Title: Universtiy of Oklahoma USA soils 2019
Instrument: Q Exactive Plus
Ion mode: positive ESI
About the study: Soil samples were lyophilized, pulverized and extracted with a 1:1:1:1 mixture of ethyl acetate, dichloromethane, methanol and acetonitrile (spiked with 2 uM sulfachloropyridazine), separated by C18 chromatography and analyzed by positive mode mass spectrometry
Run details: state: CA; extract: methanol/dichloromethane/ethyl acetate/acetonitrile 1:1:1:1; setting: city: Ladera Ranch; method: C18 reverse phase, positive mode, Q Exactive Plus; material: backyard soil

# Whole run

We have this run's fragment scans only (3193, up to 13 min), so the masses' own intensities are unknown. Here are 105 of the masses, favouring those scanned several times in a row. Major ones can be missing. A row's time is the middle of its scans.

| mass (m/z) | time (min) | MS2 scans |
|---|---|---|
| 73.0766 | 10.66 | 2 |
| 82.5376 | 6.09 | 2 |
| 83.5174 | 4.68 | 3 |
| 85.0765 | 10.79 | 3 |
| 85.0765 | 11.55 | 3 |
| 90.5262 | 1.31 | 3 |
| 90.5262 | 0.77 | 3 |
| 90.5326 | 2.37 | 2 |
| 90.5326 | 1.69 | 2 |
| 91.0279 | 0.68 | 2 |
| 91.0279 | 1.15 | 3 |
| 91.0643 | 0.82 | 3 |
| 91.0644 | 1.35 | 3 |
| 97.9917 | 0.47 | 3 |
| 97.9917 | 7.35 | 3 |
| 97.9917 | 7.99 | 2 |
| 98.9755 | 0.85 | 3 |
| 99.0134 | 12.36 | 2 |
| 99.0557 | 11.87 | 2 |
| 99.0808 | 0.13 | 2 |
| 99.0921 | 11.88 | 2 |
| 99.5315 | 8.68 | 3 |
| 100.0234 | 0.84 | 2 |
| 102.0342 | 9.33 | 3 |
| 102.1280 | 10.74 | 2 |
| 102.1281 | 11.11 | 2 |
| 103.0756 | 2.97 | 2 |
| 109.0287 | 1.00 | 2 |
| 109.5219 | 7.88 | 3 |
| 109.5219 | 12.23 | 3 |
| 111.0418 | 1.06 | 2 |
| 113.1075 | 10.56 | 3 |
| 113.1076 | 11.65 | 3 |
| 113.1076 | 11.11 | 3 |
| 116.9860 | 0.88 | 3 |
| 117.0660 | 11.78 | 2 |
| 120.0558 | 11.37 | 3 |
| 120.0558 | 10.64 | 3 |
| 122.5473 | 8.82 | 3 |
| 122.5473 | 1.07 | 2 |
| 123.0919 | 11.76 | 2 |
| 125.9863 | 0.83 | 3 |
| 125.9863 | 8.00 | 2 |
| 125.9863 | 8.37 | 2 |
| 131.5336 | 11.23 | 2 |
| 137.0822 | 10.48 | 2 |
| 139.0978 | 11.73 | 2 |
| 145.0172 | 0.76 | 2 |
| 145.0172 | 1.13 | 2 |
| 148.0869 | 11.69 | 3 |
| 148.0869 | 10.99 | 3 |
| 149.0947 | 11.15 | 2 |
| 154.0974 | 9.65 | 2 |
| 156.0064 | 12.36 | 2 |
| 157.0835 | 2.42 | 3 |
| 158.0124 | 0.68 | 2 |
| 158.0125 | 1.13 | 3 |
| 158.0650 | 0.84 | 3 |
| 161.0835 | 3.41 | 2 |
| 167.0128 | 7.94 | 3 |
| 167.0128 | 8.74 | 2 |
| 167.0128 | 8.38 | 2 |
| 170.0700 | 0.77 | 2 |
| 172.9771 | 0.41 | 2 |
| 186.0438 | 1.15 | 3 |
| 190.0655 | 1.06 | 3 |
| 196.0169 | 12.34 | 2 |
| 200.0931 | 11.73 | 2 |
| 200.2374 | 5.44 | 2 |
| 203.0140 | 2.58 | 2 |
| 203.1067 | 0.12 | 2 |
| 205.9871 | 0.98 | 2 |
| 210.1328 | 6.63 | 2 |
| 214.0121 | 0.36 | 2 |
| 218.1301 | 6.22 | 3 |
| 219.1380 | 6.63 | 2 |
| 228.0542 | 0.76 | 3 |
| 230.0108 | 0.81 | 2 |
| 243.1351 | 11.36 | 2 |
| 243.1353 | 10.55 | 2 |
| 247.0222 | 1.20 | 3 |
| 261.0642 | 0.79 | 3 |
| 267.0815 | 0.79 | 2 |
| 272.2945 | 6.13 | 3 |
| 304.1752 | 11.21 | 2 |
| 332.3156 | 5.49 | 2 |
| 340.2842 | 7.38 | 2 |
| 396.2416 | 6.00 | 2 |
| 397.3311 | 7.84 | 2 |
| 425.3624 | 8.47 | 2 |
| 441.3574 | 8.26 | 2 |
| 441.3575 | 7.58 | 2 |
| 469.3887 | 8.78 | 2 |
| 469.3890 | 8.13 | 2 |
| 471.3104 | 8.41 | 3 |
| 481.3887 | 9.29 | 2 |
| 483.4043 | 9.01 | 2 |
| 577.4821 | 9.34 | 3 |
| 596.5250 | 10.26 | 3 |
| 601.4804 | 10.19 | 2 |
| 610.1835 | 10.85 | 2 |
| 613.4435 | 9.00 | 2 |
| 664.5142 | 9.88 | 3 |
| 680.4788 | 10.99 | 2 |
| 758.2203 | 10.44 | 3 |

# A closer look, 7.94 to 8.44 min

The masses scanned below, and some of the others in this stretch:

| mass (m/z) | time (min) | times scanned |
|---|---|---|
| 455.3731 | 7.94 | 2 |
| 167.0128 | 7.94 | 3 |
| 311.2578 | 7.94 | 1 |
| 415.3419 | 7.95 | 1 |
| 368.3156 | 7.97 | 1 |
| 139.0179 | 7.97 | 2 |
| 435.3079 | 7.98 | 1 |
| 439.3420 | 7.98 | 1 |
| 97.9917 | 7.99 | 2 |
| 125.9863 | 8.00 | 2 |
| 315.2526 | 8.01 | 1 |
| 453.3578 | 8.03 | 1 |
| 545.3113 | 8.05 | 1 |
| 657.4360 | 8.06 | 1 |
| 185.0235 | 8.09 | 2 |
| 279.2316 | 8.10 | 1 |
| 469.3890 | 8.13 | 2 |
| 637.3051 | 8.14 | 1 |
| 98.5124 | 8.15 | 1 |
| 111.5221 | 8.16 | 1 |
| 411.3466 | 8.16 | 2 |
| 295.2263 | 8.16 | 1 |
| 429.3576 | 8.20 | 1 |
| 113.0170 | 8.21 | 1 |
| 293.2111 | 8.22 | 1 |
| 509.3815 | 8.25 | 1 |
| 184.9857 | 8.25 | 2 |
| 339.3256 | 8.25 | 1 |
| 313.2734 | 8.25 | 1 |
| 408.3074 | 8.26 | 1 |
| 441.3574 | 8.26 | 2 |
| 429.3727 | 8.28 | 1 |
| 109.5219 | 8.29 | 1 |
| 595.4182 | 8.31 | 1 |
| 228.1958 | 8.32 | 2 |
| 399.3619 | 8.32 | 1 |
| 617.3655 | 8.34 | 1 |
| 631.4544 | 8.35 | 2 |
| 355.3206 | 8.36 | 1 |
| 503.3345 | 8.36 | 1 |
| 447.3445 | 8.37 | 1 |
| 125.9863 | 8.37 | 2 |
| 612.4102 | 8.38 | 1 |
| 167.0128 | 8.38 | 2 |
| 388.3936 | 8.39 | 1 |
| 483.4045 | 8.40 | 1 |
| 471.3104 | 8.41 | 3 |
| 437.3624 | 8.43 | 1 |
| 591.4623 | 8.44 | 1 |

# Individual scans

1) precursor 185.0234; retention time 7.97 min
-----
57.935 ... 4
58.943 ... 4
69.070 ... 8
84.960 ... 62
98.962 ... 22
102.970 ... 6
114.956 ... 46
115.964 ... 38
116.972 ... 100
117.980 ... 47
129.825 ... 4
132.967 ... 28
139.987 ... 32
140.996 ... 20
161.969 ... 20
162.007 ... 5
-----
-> Reads as inorganic or metal-containing ion.

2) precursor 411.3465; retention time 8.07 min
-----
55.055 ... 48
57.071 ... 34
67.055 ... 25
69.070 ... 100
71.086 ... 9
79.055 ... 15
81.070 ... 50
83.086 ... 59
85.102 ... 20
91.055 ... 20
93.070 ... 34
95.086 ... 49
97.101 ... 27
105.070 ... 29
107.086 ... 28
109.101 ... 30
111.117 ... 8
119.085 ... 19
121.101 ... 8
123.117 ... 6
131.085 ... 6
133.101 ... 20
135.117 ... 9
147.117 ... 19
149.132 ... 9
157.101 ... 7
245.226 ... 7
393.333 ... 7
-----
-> Composition C25H47O4+; not identified further.
Peak assignments:
55.055 C4H7+
57.071 C4H9+
67.055 C5H7+
69.070 C5H9+
71.086 C5H11+
79.055 C6H7+
81.070 C6H9+
83.086 C6H11+
85.102 C6H13+
91.055 C7H7+
93.070 C7H9+
95.086 C7H11+
97.101 C7H13+
105.070 C8H9+
107.086 C8H11+
109.101 C8H13+
111.117 C8H15+
119.085 C9H11+
121.101 C9H13+
123.117 C9H15+
131.085 C10H11+
133.101 C10H13+
135.117 C10H15+
147.117 C11H15+
149.132 C11H17+
157.101 C12H13+

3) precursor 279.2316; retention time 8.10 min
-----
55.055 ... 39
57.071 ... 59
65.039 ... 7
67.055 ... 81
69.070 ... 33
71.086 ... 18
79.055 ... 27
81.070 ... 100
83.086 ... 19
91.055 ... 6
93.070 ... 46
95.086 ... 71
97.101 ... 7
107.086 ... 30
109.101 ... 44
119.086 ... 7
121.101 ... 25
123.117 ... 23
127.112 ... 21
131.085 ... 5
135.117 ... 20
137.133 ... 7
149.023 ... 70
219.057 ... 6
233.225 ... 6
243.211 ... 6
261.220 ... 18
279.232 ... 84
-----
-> Tentatively the lipid FA 18:2;O (C18H32O3, [M+H-H2O]+).
Peak assignments:
55.055 C4H7+
57.071 C4H9+
65.039 C5H5+
67.055 C5H7+
69.070 C5H9+
71.086 C5H11+
79.055 C6H7+
81.070 C6H9+
83.086 C6H11+
91.055 C7H7+
93.070 C7H9+
95.086 C7H11+
97.101 C7H13+
107.086 C8H11+
109.101 C8H13+
119.086 C9H11+
121.101 C9H13+
123.117 C9H15+
127.112 C8H15O+
131.085 C10H11+
135.117 C10H15+
137.133 C10H17+
243.211 C18H27+ (loss of 2 H2O)
279.232 precursor

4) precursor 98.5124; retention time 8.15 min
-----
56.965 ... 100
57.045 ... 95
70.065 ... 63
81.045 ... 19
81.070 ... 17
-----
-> No confident match or formula.

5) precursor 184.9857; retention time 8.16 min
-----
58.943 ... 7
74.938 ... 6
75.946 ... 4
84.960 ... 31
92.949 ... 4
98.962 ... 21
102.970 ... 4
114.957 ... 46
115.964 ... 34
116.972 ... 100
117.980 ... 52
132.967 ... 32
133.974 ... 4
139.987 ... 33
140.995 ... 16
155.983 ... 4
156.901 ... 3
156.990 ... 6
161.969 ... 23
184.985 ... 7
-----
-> Reads as inorganic or metal-containing ion.

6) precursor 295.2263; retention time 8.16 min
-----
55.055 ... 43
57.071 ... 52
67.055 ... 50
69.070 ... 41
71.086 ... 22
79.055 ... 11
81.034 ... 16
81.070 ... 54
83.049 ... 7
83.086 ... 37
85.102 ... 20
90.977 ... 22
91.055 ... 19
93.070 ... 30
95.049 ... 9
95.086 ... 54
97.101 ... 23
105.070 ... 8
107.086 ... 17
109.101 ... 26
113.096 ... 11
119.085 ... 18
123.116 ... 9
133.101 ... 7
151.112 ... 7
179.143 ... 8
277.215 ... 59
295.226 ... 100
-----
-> C18H31O3+; most likely C18H30O3 as [M+H]+. No structure assigned.
Peak assignments:
55.055 C4H7+
57.071 C4H9+
67.055 C5H7+
69.070 C5H9+
71.086 C5H11+
79.055 C6H7+
81.034 C5H5O+
81.070 C6H9+
83.049 C5H7O+
83.086 C6H11+
85.102 C6H13+
91.055 C7H7+
93.070 C7H9+
95.049 C6H7O+
95.086 C7H11+
97.101 C7H13+
105.070 C8H9+
107.086 C8H11+
109.101 C8H13+
113.096 C7H13O+
119.085 C9H11+
123.116 C9H15+
133.101 C10H13+
151.112 C10H15O+
179.143 C12H19O+
295.226 precursor

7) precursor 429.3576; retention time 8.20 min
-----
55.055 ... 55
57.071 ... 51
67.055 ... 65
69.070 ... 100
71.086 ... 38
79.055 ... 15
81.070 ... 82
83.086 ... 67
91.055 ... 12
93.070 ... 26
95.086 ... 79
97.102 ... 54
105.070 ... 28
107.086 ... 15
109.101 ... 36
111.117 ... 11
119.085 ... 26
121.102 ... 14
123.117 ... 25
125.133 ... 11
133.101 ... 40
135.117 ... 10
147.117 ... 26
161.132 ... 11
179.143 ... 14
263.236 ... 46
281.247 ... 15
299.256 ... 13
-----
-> Tentatively the lipid MG 22:1;O (C25H48O5, [M+H]+).
Peak assignments:
55.055 C4H7+
57.071 C4H9+
67.055 C5H7+
69.070 C5H9+
71.086 C5H11+
79.055 C6H7+
81.070 C6H9+
83.086 C6H11+
91.055 C7H7+
93.070 C7H9+
95.086 C7H11+
97.102 C7H13+
105.070 C8H9+
107.086 C8H11+
109.101 C8H13+
111.117 C8H15+
119.085 C9H11+
121.102 C9H13+
123.117 C9H15+
125.133 C9H17+
133.101 C10H13+
135.117 C10H15+
147.117 C11H15+
161.132 C12H17+
179.143 C12H19O+
281.247 C18H33O2+

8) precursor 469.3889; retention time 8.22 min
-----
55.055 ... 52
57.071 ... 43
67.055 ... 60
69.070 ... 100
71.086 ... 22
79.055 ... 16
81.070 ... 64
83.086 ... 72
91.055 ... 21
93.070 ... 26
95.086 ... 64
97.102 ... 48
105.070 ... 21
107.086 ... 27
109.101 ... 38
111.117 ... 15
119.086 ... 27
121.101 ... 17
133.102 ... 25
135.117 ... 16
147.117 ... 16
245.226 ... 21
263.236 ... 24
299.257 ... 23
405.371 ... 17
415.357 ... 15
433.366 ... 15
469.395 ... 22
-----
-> Candidate ion formulas, none certain: C28H53O5+ 0.88. If right, neutral C28H52O5, [M+H]+. If C28H53O5+: assigned product ions: 415.357 C28H47O2+, 245.226 C18H29+, 147.117 C11H15+, 135.117 C10H15+, 133.102 C10H13+, 121.101 C9H13+, 119.086 C9H11+, 111.117 C8H15+, 109.101 C8H13+, 107.086 C8H11+, 105.070 C8H9+, 97.102 C7H13+, 95.086 C7H11+, 93.070 C7H9+, 91.055 C7H7+, 83.086 C6H11+, 81.070 C6H9+, 79.055 C6H7+, 71.086 C5H11+, 69.070 C5H9+, 67.055 C5H7+, 57.071 C4H9+, 55.055 C4H7+.

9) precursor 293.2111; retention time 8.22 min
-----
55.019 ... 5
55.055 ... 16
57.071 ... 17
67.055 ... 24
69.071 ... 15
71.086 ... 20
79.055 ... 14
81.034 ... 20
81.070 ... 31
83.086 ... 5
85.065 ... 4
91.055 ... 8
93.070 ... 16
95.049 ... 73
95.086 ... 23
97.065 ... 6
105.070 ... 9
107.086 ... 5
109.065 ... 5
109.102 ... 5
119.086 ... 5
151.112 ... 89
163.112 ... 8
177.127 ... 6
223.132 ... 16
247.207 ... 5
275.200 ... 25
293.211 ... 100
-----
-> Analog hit: FA 18:3;O | [M+H]+ | delta -2.0157 | -H2. 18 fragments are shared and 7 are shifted. That gives C18H28O3 ([M+H]+). The formula is firmer than the structure.
Peak assignments:
55.055 C4H7+
57.071 C4H9+
67.055 C5H7+
69.071 C5H9+
71.086 C5H11+
79.055 C6H7+
81.034 C5H5O+
81.070 C6H9+
83.086 C6H11+
91.055 C7H7+
93.070 C7H9+
95.049 C6H7O+
95.086 C7H11+
97.065 C6H9O+
105.070 C8H9+
107.086 C8H11+
109.065 C7H9O+
109.102 C8H13+
119.086 C9H11+
151.112 C10H15O+
163.112 C11H15O+
177.127 C12H17O+
247.207 C17H27O+ (loss of CH2O2)
275.200 C18H27O2+ (loss of H2O)
293.211 precursor

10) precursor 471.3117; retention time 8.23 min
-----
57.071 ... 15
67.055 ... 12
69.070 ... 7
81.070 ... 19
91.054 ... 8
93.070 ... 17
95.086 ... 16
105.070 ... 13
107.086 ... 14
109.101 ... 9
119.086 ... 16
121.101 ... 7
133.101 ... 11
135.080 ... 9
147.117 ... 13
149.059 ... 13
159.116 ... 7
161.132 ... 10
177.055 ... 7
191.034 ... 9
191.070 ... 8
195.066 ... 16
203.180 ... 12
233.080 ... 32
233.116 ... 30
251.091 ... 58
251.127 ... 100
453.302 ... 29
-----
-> C29H43O5+; most likely C29H42O5 as [M+H]+. No structure assigned.
Peak assignments:
57.071 C4H9+
67.055 C5H7+
69.070 C5H9+
81.070 C6H9+
91.054 C7H7+
93.070 C7H9+
95.086 C7H11+
105.070 C8H9+
107.086 C8H11+
109.101 C8H13+
119.086 C9H11+
121.101 C9H13+
133.101 C10H13+
135.080 C9H11O+
147.117 C11H15+
149.059 C9H9O2+
159.116 C12H15+
161.132 C12H17+
177.055 C10H9O3+
191.034 C10H7O4+
191.070 C11H11O3+
195.066 C10H11O4+
203.180 C15H23+
233.080 C13H13O4+
251.091 C13H15O5+
251.127 C14H19O4+
453.302 C29H41O4+ (loss of H2O)

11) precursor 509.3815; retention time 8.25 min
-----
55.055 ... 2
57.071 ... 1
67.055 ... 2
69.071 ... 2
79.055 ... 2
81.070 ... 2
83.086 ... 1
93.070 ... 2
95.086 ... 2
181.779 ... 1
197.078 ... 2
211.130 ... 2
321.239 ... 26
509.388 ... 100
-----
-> Low-mass fragments fit 95.086 C7H11+, 93.070 C7H9+, 81.070 C6H9+, 79.055 C6H7+, 67.055 C5H7+.

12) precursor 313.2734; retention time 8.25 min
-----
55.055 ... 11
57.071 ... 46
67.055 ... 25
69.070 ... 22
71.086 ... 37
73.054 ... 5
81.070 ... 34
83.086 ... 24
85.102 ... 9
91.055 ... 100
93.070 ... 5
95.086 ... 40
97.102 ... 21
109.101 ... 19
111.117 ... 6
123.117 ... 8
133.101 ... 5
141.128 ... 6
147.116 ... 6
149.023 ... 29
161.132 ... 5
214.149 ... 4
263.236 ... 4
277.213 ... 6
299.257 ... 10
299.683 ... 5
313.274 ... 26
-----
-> Composition C19H37O3+; not identified further.
Peak assignments:
55.055 C4H7+
57.071 C4H9+
67.055 C5H7+
69.070 C5H9+
71.086 C5H11+
81.070 C6H9+
83.086 C6H11+
85.102 C6H13+
91.055 C7H7+
93.070 C7H9+
95.086 C7H11+
97.102 C7H13+
109.101 C8H13+
111.117 C8H15+
123.117 C9H15+
133.101 C10H13+
141.128 C9H17O+
147.116 C11H15+
313.274 precursor

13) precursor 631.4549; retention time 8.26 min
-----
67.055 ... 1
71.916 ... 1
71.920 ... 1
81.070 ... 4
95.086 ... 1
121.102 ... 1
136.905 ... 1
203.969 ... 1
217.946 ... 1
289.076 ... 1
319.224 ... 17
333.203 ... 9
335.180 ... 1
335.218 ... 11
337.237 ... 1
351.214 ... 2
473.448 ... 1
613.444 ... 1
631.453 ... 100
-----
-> C36H64NaO7+; most likely C36H64O7 as [M+Na]+. No structure assigned.

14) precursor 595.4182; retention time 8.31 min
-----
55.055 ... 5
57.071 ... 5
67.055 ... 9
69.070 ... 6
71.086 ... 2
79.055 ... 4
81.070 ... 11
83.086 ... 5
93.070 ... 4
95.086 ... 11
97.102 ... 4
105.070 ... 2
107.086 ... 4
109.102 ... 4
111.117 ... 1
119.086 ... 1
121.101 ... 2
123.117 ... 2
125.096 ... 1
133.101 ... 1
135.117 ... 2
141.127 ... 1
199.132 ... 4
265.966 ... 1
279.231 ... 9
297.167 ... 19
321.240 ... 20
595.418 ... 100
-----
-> Low-mass fragments fit 135.117 C10H15+, 133.101 C10H13+, 125.096 C8H13O+, 123.117 C9H15+, 121.101 C9H13+, 119.086 C9H11+, 111.117 C8H15+, 109.102 C8H13+, 107.086 C8H11+, 105.070 C8H9+, 97.102 C7H13+, 95.086 C7H11+, 93.070 C7H9+, 83.086 C6H11+, 81.070 C6H9+, 79.055 C6H7+, 71.086 C5H11+, 69.070 C5H9+, 67.055 C5H7+, 55.055 C4H7+.

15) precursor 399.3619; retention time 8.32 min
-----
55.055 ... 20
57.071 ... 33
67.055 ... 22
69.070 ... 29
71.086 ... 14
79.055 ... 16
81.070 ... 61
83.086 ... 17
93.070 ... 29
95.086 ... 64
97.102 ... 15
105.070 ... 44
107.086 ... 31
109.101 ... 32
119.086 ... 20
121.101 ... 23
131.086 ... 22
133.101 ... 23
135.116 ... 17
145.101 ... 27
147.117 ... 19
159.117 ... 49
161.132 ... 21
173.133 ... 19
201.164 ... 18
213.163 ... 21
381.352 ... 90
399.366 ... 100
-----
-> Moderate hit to Brassicasterol, CC(C)C(C)C=CC(C)C1CCC2C3CC=C4CC(O)CCC4(C)C3CCC12C; C28H46O as [M+H]+. The formula is firmer than the structure. Class: Lipids and lipid-like molecules / Steroids and steroid derivatives.
Peak assignments:
57.071 C4H9+
71.086 C5H11+
81.070 C6H9+
93.070 C7H9+
95.086 C7H11+
107.086 C8H11+
119.086 C9H11+
121.101 C9H13+
131.086 C10H11+
133.101 C10H13+
135.116 C10H15+
145.101 C11H13+
147.117 C11H15+
159.117 C12H15+
161.132 C12H17+
173.133 C13H17+
201.164 C15H21+
213.163 C16H21+
381.352 C28H45+ (loss of H2O)
399.366 precursor

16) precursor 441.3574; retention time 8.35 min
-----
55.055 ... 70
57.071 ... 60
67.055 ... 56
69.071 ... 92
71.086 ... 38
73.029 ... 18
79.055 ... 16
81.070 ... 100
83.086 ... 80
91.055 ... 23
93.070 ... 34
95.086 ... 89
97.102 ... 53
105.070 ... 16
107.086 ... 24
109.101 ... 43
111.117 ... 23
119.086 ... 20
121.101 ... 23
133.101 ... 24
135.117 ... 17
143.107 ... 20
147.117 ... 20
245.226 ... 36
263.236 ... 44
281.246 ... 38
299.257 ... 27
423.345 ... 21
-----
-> Ion formula probably C26H49O5+.
Peak assignments:
55.055 C4H7+
57.071 C4H9+
67.055 C5H7+
69.071 C5H9+
71.086 C5H11+
73.029 C3H5O2+
79.055 C6H7+
81.070 C6H9+
83.086 C6H11+
91.055 C7H7+
93.070 C7H9+
95.086 C7H11+
97.102 C7H13+
105.070 C8H9+
107.086 C8H11+
109.101 C8H13+
111.117 C8H15+
119.086 C9H11+
121.101 C9H13+
133.101 C10H13+
135.117 C10H15+
143.107 C8H15O2+
147.117 C11H15+

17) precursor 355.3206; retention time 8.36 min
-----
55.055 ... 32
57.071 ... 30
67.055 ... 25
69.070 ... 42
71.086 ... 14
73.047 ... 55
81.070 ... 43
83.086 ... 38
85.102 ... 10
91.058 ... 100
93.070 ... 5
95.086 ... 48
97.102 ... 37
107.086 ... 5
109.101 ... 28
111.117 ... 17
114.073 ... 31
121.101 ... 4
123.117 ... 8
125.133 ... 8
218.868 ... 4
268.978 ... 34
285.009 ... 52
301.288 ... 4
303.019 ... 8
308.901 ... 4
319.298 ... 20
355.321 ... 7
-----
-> Low-mass fragments fit 125.133 C9H17+, 123.117 C9H15+, 111.117 C8H15+, 109.101 C8H13+, 97.102 C7H13+, 95.086 C7H11+, 85.102 C6H13+, 83.086 C6H11+, 81.070 C6H9+, 71.086 C5H11+, 69.070 C5H9+, 67.055 C5H7+, 57.071 C4H9+, 55.055 C4H7+.

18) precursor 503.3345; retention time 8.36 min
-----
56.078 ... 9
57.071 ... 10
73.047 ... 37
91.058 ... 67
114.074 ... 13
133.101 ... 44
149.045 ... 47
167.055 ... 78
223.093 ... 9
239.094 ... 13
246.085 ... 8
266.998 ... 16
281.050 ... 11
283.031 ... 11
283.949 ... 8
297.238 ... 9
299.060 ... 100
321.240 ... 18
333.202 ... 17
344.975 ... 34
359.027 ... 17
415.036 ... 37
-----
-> Low-mass fragments fit 149.045 C5H9O5+, 133.101 C10H13+, 57.071 C4H9+.

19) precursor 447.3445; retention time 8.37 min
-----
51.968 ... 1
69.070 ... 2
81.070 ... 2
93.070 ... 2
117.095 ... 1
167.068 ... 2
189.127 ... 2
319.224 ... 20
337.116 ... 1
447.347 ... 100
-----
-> C26H48NaO4+; most likely C26H48O4 as [M+Na]+. No structure assigned. This ion alone may not settle the call.
Peak assignments:
69.070 C5H9+
81.070 C6H9+
93.070 C7H9+
167.068 C7H12NaO3+
189.127 C13H17O+
319.224 C18H32NaO3+
447.347 precursor

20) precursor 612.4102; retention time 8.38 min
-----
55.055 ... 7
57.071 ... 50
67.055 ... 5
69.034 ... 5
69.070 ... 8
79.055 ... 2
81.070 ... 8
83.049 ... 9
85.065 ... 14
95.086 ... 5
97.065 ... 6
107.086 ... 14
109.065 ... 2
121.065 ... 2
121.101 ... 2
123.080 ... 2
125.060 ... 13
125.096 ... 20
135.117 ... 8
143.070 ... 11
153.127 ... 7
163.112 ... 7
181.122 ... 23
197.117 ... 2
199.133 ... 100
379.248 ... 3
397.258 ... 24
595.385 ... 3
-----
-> C33H58NO9+; most likely C33H54O9 as [M+NH4]+. No structure assigned. Likely class: Macrolides and analogues.
Structure candidates for C33H54O9 [M+NH4]+, most likely first:
CCC1CC2CCC(O2)C(C)C(=O)OC(CC)CC2CCC(O2)C(C)C(=O)OC(CC)CC2CCC(O2)C(C)C(=O)O1 (in silico), p=0.16
something else, p=0.84
Peak assignments:
55.055 C4H7+
57.071 C4H9+
67.055 C5H7+
69.034 C4H5O+
69.070 C5H9+
81.070 C6H9+
83.049 C5H7O+
85.065 C5H9O+
95.086 C7H11+
97.065 C6H9O+
107.086 C8H11+
125.060 C7H9O2+
125.096 C8H13O+
135.117 C10H15+
143.070 C7H11O3+
153.127 C10H17O+
163.112 C11H15O+
181.122 C11H17O2+
199.133 C11H19O3+
397.258 C22H37O6+

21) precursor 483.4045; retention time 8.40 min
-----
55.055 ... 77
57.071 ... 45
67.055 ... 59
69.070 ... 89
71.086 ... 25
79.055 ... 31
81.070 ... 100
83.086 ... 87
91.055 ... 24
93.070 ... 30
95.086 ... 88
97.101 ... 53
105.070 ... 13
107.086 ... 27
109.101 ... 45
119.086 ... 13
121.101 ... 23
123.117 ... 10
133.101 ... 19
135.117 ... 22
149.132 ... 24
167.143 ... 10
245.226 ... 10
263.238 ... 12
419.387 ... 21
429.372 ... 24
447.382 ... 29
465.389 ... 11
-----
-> Candidate ion formulas, none certain: C29H55O5+ 0.81. If right, neutral C29H54O5, [M+H]+. If C29H55O5+: fragments: 263.238 C18H31O+, 167.143 C11H19O+, 149.132 C11H17+, 135.117 C10H15+, 133.101 C10H13+, 123.117 C9H15+, 121.101 C9H13+, 119.086 C9H11+, 109.101 C8H13+, 107.086 C8H11+, 105.070 C8H9+, 97.101 C7H13+, 95.086 C7H11+, 93.070 C7H9+, 91.055 C7H7+, 83.086 C6H11+, 81.070 C6H9+, 79.055 C6H7+, 71.086 C5H11+, 69.070 C5H9+, 67.055 C5H7+, 57.071 C4H9+, 55.055 C4H7+.

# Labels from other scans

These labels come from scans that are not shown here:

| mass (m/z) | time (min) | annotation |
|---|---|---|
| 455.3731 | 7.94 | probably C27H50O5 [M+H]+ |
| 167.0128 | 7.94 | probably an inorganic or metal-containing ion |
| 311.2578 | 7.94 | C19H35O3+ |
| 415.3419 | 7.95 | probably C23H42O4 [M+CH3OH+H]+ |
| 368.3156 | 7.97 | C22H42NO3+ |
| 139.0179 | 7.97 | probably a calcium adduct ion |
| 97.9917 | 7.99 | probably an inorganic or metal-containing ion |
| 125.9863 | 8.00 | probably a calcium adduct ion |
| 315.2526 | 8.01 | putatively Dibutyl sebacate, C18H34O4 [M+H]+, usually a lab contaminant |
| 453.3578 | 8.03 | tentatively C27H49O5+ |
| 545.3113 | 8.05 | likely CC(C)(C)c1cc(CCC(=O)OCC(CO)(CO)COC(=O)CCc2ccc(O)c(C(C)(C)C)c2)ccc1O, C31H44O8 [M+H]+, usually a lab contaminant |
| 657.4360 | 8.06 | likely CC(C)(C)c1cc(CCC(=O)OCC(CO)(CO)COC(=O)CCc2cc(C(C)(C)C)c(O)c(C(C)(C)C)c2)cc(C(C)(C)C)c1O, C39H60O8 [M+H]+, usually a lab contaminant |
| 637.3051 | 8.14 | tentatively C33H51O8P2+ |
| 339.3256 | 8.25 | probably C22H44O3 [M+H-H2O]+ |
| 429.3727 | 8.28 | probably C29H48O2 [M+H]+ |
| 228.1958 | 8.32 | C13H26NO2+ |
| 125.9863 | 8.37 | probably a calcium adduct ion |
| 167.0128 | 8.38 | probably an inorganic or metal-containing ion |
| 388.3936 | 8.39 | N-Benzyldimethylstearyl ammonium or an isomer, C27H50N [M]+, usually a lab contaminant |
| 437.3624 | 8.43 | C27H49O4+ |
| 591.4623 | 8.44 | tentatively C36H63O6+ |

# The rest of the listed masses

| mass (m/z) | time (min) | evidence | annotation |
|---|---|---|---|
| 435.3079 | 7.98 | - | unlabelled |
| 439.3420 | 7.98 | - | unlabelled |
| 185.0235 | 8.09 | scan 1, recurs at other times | probably an inorganic or metal-containing ion (perhaps background, or a peak's tail) |
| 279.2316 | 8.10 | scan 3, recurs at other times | tentatively FA 18:2;O, C18H32O3 [M+H-H2O]+ (perhaps background, or a peak's tail) |
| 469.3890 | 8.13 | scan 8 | unlabelled |
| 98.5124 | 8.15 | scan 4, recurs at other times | unlabelled (perhaps background, or a peak's tail) |
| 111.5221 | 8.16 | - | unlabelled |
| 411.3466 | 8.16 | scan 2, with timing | probably [M+H-H2O]+ of the molecule that gives 429.3576 (tentatively MG 22:1;O) |
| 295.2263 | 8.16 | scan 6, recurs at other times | probably C18H30O3 [M+H]+ (perhaps background, or a peak's tail) |
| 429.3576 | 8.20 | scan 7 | tentatively MG 22:1;O, C25H48O5 [M+H]+ |
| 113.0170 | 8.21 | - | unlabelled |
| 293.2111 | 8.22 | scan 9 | probably C18H28O3 [M+H]+ |
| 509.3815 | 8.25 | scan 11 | unlabelled |
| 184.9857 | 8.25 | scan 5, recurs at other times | probably an inorganic or metal-containing ion (perhaps background, or a peak's tail) |
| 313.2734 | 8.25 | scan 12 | C19H37O3+ |
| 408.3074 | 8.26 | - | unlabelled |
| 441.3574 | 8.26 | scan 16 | tentatively C26H49O5+ |
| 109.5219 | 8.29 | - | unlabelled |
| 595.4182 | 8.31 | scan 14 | unlabelled |
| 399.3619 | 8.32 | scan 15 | tentatively Brassicasterol or an isomer, C28H46O [M+H]+ |
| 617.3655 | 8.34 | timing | probably [M+Na]+ of the molecule that gives 612.4102 (C33H54O9) |
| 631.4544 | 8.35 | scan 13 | probably C36H64O7 [M+Na]+ |
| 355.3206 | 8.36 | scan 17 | unlabelled |
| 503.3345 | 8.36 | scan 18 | unlabelled |
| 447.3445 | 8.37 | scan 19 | probably C26H48O4 [M+Na]+ |
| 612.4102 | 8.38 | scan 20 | probably C33H54O9 [M+NH4]+ |
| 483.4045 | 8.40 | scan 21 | unlabelled |
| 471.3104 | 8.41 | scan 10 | probably C29H42O5 [M+H]+ |

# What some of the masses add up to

- At 8.20 min, 2 masses probably come from one molecule, tentatively MG 22:1;O (C25H48O5): 429.3576 [M+H]+ and 411.3466 [M+H-H2O]+.
- At 8.38 min, 2 masses probably come from one molecule, C33H54O9: 612.4102 [M+NH4]+ and 617.3655 [M+Na]+.